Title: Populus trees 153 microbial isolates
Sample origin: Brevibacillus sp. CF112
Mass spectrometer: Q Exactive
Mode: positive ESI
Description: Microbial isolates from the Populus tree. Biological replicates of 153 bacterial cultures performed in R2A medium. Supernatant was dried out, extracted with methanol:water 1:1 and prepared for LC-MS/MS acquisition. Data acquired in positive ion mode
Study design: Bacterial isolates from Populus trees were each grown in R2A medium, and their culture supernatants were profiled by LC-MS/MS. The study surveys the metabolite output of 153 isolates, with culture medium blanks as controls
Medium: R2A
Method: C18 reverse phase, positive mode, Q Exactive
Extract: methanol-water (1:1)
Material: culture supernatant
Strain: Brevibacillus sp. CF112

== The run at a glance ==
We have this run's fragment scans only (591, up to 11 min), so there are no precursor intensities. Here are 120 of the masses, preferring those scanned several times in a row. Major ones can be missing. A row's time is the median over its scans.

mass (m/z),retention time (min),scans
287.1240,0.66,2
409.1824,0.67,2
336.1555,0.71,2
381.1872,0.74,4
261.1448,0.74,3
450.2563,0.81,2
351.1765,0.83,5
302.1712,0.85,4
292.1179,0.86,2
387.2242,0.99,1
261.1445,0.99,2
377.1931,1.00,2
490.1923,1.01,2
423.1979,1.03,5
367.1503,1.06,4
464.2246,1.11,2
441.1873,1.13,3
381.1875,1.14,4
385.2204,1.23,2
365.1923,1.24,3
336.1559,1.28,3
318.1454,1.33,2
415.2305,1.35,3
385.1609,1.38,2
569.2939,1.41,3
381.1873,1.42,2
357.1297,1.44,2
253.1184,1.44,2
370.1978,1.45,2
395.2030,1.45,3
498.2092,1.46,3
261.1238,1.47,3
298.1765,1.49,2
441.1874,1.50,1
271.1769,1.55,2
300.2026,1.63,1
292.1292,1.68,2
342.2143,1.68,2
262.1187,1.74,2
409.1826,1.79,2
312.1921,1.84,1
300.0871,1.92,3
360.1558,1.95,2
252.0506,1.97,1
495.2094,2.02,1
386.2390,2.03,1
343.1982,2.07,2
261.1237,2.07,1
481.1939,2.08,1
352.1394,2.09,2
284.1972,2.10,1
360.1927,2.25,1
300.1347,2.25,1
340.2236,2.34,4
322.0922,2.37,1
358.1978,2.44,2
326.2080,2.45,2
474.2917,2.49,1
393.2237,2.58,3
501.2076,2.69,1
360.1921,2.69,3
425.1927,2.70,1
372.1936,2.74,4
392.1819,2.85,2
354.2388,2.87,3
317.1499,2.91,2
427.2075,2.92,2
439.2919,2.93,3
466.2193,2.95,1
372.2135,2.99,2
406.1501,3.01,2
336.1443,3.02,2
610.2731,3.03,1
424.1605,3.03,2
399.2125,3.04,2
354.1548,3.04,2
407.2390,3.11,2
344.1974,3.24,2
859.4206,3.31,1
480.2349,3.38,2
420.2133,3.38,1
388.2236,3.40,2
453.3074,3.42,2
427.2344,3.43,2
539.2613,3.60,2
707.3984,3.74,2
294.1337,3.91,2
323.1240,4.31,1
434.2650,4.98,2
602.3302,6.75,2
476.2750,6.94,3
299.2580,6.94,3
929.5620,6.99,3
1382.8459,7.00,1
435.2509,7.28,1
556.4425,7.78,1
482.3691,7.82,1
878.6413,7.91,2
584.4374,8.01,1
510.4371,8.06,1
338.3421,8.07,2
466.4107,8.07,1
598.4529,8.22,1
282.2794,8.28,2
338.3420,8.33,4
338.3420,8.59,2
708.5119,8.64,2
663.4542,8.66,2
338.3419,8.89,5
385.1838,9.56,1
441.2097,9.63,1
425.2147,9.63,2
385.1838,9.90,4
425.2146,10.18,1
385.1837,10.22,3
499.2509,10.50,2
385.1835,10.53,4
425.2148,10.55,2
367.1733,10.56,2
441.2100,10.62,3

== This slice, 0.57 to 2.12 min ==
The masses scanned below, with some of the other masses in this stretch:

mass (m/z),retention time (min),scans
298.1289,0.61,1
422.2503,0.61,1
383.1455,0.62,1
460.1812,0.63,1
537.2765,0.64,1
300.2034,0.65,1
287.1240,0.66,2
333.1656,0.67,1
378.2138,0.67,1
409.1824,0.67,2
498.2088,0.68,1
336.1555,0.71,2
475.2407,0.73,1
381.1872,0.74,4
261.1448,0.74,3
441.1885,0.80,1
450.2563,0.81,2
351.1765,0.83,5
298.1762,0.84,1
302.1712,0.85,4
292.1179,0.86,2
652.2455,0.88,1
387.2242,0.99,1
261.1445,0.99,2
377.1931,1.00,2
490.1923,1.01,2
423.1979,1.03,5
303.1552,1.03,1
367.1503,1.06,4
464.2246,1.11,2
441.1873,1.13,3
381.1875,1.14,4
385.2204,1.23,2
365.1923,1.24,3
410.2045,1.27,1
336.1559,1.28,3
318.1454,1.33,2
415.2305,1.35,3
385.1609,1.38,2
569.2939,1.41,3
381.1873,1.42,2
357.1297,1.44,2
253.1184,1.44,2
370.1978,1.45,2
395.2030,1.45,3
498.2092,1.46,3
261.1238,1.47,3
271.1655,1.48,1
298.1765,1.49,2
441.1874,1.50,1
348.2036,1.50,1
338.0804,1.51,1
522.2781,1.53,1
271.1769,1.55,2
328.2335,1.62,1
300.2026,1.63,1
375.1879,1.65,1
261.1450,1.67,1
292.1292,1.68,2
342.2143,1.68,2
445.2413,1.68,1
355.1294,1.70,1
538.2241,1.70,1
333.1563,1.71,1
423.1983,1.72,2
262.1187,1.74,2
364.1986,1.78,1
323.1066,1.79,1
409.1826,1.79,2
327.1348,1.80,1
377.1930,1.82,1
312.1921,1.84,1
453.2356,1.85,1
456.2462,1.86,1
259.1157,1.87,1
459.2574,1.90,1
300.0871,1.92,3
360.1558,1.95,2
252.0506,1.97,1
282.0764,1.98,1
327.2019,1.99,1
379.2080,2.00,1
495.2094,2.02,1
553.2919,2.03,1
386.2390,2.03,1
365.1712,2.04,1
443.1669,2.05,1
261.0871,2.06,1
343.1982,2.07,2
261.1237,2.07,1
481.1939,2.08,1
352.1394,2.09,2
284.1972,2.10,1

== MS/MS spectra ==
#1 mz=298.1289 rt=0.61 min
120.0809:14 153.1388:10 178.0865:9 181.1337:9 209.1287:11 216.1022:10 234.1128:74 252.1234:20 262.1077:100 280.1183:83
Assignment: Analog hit: a known compound | O=CC(NC(Cc1ccccc1)C(=O)O)C(O)C(O)C(O)CO | [M+H]+ | delta -30.0106 | -CH2O. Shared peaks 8, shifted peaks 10. That gives C14H19NO6 ([M+H]+). Treat the relationship as a lead only.

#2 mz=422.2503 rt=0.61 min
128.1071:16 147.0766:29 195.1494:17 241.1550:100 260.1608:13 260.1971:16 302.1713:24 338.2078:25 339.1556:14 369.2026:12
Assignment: Ion C18H36N3O8+, likely [M+H]+ of C18H35N3O8; structure open.

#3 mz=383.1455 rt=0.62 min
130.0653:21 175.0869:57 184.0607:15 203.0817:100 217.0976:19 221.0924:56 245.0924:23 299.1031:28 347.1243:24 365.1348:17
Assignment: Ion C17H23N2O8+, likely [M+H]+ of C17H22N2O8; structure open.

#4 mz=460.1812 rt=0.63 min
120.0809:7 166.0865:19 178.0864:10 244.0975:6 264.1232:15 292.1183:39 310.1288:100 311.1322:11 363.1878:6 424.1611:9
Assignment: Ion C20H30NO11+, likely [M+H]+ of C20H29NO11; structure open.

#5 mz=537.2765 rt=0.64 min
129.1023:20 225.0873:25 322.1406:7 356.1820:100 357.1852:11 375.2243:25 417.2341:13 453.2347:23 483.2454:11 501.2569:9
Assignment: The ion is best explained as C22H41N4O11+.

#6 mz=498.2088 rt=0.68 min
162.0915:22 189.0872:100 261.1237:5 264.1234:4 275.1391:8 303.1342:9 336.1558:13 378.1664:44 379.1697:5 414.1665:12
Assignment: Ion C22H32N3O10+, likely [M+H]+ of C22H31N3O10; structure open.

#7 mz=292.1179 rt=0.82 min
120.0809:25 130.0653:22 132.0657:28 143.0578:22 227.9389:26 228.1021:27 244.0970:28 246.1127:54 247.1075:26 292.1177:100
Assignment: Ion formula probably C15H18NO5+.

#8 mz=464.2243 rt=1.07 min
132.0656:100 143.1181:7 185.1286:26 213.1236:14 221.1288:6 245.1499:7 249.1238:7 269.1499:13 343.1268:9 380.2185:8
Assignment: Ion C19H34N3O10+, likely [M+H]+ of C19H33N3O10; structure open.

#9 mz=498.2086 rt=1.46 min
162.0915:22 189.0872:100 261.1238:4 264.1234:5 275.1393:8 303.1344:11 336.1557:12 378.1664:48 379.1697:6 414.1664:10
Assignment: Ion C22H32N3O10+, likely [M+H]+ of C22H31N3O10; structure open.

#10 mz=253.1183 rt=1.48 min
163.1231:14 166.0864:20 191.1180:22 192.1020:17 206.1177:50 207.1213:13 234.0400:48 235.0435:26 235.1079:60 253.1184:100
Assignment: Ion formula C12H17N2O4+; adduct and structure open.

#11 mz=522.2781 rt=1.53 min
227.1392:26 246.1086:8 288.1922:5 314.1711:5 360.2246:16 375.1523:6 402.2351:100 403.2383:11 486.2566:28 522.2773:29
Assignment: Ion formula probably C21H40N5O10+. This ion alone may not settle the call.

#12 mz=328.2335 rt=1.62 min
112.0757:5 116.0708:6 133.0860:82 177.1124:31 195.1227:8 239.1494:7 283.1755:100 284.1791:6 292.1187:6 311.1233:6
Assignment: Ion C14H34NO7+, likely [M+NH4]+ of C14H30O7; structure open. Likely class: Organooxygen compounds.
Structure candidates for C14H30O7 [M+NH4]+, most likely first:
- 0.47 CCOCCOCCOCCOCCOCCOCCO
- 0.53 something else

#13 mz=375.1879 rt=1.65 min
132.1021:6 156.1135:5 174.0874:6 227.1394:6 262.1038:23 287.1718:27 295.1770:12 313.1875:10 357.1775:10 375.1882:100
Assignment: Ion formula probably C15H27N4O7+.

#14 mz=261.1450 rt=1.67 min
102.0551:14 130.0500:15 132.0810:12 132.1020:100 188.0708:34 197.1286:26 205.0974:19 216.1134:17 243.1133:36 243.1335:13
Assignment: Ion C11H21N2O5+, likely [M+H]+ of C11H20N2O5; structure open. Likely class: Carboxylic acids and derivatives.

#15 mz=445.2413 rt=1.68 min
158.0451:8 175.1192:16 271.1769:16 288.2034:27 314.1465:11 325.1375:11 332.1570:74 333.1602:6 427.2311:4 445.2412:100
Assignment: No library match. Formula: undetermined. Small ions: 158.0451 C6H8NO4+.

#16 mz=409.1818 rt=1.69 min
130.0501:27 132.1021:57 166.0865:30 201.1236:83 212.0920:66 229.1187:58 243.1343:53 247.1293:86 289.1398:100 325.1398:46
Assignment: Ion C16H29N2O10+, likely [M+H]+ of C16H28N2O10; structure open.

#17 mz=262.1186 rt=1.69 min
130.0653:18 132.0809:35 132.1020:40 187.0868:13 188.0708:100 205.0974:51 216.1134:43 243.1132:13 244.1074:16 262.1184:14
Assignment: Tentatively Glycyl-tryptophan, NCC(=O)NC(Cc1c[nH]c2ccccc12)C(=O)O or a related isomer (C13H15N3O3, [M+H]+). Likely class: Carboxylic acids and derivatives.

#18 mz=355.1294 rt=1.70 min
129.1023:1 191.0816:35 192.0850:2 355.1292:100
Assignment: Ion formula probably C14H24N2NaO5S+. This ion alone may not settle the call.

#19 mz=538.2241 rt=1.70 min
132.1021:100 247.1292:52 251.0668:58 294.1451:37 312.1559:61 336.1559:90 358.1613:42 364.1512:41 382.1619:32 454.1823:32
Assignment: Ion C21H36N3O13+, likely [M+H]+ of C21H35N3O13; structure open.

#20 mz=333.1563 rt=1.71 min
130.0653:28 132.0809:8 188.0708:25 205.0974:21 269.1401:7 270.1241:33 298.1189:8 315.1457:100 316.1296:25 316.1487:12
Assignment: Tentatively Glutaminyl-tryptophan, NC(=O)CCC(N)C(=O)NC(Cc1c[nH]c2ccccc12)C(=O)O or a related isomer (C16H20N4O4, [M+H]+). Likely class: Carboxylic acids and derivatives.

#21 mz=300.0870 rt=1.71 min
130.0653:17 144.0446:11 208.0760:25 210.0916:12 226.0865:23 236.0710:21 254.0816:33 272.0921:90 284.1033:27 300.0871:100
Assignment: Ion C16H14NO5+, likely [M+H]+ of C16H13NO5; structure open.

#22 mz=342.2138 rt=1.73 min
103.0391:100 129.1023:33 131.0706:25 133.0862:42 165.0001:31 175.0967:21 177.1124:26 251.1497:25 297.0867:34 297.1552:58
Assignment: Ion formula C15H28N5O4+; adduct and structure open. This scan alone may not settle the call.

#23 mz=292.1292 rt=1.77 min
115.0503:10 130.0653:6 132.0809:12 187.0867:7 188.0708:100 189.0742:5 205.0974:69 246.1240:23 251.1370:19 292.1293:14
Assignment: [M+H]+ of C14H17N3O4; probably NC(CO)C(=O)NC(Cc1c[nH]c2ccccc12)C(=O)O or a near isomer. Likely class: Carboxylic acids and derivatives.

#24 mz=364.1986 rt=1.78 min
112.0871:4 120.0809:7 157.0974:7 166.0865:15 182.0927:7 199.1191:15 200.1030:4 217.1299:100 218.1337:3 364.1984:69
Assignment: Tentatively CC(=O)NC(CCCN=C(N)N)C(=O)NC(Cc1ccccc1)C(=O)O or a related isomer (C17H25N5O4, [M+H]+). Likely class: Polypeptides.
Structure candidates for C17H25N5O4 [M+H]+, most likely first:
- 0.41 CC(=O)NC(CCCN=C(N)N)C(=O)NC(Cc1ccccc1)C(=O)O
- 0.59 something else

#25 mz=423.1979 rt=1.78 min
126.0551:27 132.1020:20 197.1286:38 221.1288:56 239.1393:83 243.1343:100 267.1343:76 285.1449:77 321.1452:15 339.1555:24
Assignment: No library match. Formula: undetermined. Neutral losses: C6H12O6 to 243.1343. Small ions: 132.1020 C6H14NO2+, 126.0551 C6H8NO2+.

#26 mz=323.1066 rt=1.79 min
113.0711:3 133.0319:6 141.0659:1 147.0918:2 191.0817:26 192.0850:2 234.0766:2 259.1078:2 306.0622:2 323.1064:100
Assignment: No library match. Tentative formulas, best first: C15H19N2O4S+ 0.54. Top candidate: [M+H]+ of C15H18N2O4S. Small ions: 147.0918 C9H11N2+, 141.0659 C6H9N2O2+, 113.0711 C5H9N2O+.

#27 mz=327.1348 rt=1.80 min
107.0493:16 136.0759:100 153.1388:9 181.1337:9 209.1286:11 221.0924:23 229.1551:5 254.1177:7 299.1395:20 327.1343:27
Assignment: Tentatively O=C1NC(Cc2ccc(O)cc2)C(=O)NC1Cc1ccc(O)cc1 or a related isomer (C18H18N2O4, [M+H]+).

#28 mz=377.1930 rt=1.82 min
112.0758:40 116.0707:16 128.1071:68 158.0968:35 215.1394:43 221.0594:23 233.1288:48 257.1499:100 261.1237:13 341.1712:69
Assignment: Ion formula probably C16H29N2O8+. This scan alone may not settle the call.

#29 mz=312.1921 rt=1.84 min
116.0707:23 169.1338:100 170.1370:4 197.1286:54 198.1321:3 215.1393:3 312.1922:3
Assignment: Tentatively Pro-Val-Pro, CC(C)C(NC(=O)C1CCCN1)C(=O)N1CCCC1C(=O)O or a related isomer (C15H25N3O4, [M+H]+). Likely class: Carboxylic acids and derivatives.
Structure candidates for C15H25N3O4 [M+H]+, most likely first:
- 0.30 Pro-Val-Pro, CC(C)C(NC(=O)C1CCCN1)C(=O)N1CCCC1C(=O)O
- 0.11 Val-pro-pro, CC(C)C(N)C(=O)N1CCCC1C(=O)N1CCCC1C(=O)O
- 0.59 something else

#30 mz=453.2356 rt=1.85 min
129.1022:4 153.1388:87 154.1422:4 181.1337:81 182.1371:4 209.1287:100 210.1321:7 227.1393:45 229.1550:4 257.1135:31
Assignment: Ion C21H33N4O7+, likely [M+H]+ of C21H32N4O7; structure open.

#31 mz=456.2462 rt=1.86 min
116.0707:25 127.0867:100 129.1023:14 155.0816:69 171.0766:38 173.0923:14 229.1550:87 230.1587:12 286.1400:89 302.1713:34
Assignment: Ion C20H34N5O7+, likely [M+H]+ of C20H33N5O7; structure open.

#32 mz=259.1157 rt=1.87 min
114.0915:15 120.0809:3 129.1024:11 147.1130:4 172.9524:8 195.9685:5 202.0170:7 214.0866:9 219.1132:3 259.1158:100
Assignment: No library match. Formula: undetermined. Small ions: 147.1130 C6H15N2O2+, 129.1024 C6H13N2O+, 114.0915 C6H12NO+.

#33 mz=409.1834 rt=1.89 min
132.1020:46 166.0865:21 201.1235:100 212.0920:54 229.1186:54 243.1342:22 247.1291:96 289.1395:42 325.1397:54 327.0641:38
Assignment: Ion C16H29N2O10+, likely [M+H]+ of C16H28N2O10; structure open.

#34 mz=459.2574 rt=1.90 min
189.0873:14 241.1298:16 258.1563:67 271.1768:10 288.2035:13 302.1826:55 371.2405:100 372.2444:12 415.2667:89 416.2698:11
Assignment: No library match. Formula: undetermined. Neutral losses: CO2 to 415.2667.

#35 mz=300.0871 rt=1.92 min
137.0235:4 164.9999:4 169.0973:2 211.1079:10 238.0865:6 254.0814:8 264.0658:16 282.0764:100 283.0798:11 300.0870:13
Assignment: Ion formula probably C16H14NO5+.

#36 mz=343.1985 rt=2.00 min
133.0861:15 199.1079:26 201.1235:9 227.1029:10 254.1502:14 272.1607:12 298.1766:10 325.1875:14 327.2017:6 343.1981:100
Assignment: Ion formula probably C15H27N4O5+. This scan alone may not settle the call.

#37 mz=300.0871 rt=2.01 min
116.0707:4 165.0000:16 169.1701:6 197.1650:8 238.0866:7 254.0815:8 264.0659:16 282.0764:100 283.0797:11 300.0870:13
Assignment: Ion formula probably C16H14NO5+.

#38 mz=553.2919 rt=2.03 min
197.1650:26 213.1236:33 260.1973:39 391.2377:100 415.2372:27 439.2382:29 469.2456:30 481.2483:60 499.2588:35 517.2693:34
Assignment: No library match. Formula: undetermined. Neutral losses: C6H10O5 to 391.2377.

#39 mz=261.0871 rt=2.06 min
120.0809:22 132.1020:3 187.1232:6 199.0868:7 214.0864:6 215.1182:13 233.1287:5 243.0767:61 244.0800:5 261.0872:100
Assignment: Ion formula probably C13H13N2O4+.

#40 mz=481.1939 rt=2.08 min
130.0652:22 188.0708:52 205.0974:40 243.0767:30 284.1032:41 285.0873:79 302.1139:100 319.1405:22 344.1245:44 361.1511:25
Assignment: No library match. Formula: undetermined. Neutral losses: C6H10O5 to 319.1405. Small ions: 130.0652 C9H8N+. Possible markers: 130.0652 (indole methylene).

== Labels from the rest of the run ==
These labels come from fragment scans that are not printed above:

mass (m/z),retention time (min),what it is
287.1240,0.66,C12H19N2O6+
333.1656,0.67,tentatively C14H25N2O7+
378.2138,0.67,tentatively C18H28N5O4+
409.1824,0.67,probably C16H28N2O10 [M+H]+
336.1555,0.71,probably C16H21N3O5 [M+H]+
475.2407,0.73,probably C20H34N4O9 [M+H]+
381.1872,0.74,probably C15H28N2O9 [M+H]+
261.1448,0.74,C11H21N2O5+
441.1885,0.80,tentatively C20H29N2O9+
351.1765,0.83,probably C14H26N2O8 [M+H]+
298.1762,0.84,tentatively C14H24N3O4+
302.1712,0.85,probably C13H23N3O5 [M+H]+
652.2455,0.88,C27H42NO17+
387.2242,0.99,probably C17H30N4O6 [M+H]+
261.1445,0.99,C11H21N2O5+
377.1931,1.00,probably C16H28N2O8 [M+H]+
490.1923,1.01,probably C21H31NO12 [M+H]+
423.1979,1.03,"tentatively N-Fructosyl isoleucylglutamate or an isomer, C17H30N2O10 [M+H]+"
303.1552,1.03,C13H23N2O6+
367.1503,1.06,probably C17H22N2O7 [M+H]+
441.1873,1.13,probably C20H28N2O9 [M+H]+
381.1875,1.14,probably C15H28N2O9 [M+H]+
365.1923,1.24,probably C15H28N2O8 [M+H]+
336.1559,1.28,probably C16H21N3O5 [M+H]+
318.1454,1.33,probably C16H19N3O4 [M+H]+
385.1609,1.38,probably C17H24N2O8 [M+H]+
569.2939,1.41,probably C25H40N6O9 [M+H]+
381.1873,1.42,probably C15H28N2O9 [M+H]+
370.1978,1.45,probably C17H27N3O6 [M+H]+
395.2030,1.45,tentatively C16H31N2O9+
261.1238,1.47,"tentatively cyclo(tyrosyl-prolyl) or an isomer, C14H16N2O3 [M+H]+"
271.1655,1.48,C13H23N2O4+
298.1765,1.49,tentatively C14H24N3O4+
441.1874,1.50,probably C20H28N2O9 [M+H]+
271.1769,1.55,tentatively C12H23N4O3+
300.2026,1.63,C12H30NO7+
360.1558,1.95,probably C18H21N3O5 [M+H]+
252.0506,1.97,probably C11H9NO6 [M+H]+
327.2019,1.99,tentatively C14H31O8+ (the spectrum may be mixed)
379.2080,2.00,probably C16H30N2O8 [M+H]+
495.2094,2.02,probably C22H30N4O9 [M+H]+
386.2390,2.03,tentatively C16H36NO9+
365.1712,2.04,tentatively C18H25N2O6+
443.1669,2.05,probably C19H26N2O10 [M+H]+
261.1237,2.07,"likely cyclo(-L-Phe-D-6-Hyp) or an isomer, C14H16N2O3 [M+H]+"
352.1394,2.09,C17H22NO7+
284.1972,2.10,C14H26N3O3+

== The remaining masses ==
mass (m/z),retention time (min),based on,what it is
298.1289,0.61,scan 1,probably C14H19NO6 [M+H]+
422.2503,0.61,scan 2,probably C18H35N3O8 [M+H]+
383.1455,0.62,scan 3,probably C17H22N2O8 [M+H]+
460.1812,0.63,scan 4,probably C20H29NO11 [M+H]+
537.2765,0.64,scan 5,C22H41N4O11+
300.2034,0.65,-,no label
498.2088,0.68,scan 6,probably C22H31N3O10 [M+H]+
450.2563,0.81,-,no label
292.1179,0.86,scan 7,tentatively C15H18NO5+
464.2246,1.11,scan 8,probably C19H33N3O10 [M+H]+
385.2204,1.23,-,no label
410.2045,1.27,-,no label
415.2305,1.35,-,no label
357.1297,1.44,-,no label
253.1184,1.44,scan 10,C12H17N2O4+
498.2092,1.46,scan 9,probably C22H31N3O10 [M+H]+
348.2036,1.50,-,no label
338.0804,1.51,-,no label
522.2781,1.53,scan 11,tentatively C21H40N5O10+
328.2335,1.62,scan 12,probably C14H30O7 [M+NH4]+
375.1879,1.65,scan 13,tentatively C15H27N4O7+
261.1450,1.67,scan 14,probably C11H20N2O5 [M+H]+
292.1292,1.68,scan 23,"likely NC(CO)C(=O)NC(Cc1c[nH]c2ccccc12)C(=O)O or an isomer, C14H17N3O4 [M+H]+"
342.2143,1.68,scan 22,probably C15H28N5O4+
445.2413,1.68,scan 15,no label
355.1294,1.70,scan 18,tentatively C14H24N2NaO5S+
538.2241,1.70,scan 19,probably C21H35N3O13 [M+H]+
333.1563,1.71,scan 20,"tentatively Glutaminyl-tryptophan or an isomer, C16H20N4O4 [M+H]+"
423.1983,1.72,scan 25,no label
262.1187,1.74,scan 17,"tentatively Glycyl-tryptophan or an isomer, C13H15N3O3 [M+H]+"
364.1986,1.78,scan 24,"tentatively CC(=O)NC(CCCN=C(N)N)C(=O)NC(Cc1ccccc1)C(=O)O or an isomer, C17H25N5O4 [M+H]+"
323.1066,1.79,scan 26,no label
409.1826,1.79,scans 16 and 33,probably C16H28N2O10 [M+H]+
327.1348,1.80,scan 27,"tentatively O=C1NC(Cc2ccc(O)cc2)C(=O)NC1Cc1ccc(O)cc1 or an isomer, C18H18N2O4 [M+H]+"
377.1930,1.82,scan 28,tentatively C16H29N2O8+
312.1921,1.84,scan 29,"tentatively Pro-Val-Pro or an isomer, C15H25N3O4 [M+H]+"
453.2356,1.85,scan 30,probably C21H32N4O7 [M+H]+
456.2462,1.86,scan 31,probably C20H33N5O7 [M+H]+
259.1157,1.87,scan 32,no label
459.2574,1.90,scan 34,no label
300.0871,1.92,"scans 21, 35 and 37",probably C16H13NO5 [M+H]+
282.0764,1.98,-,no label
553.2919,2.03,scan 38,no label
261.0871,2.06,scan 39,tentatively C13H13N2O4+
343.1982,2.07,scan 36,tentatively C15H27N4O5+
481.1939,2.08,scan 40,no label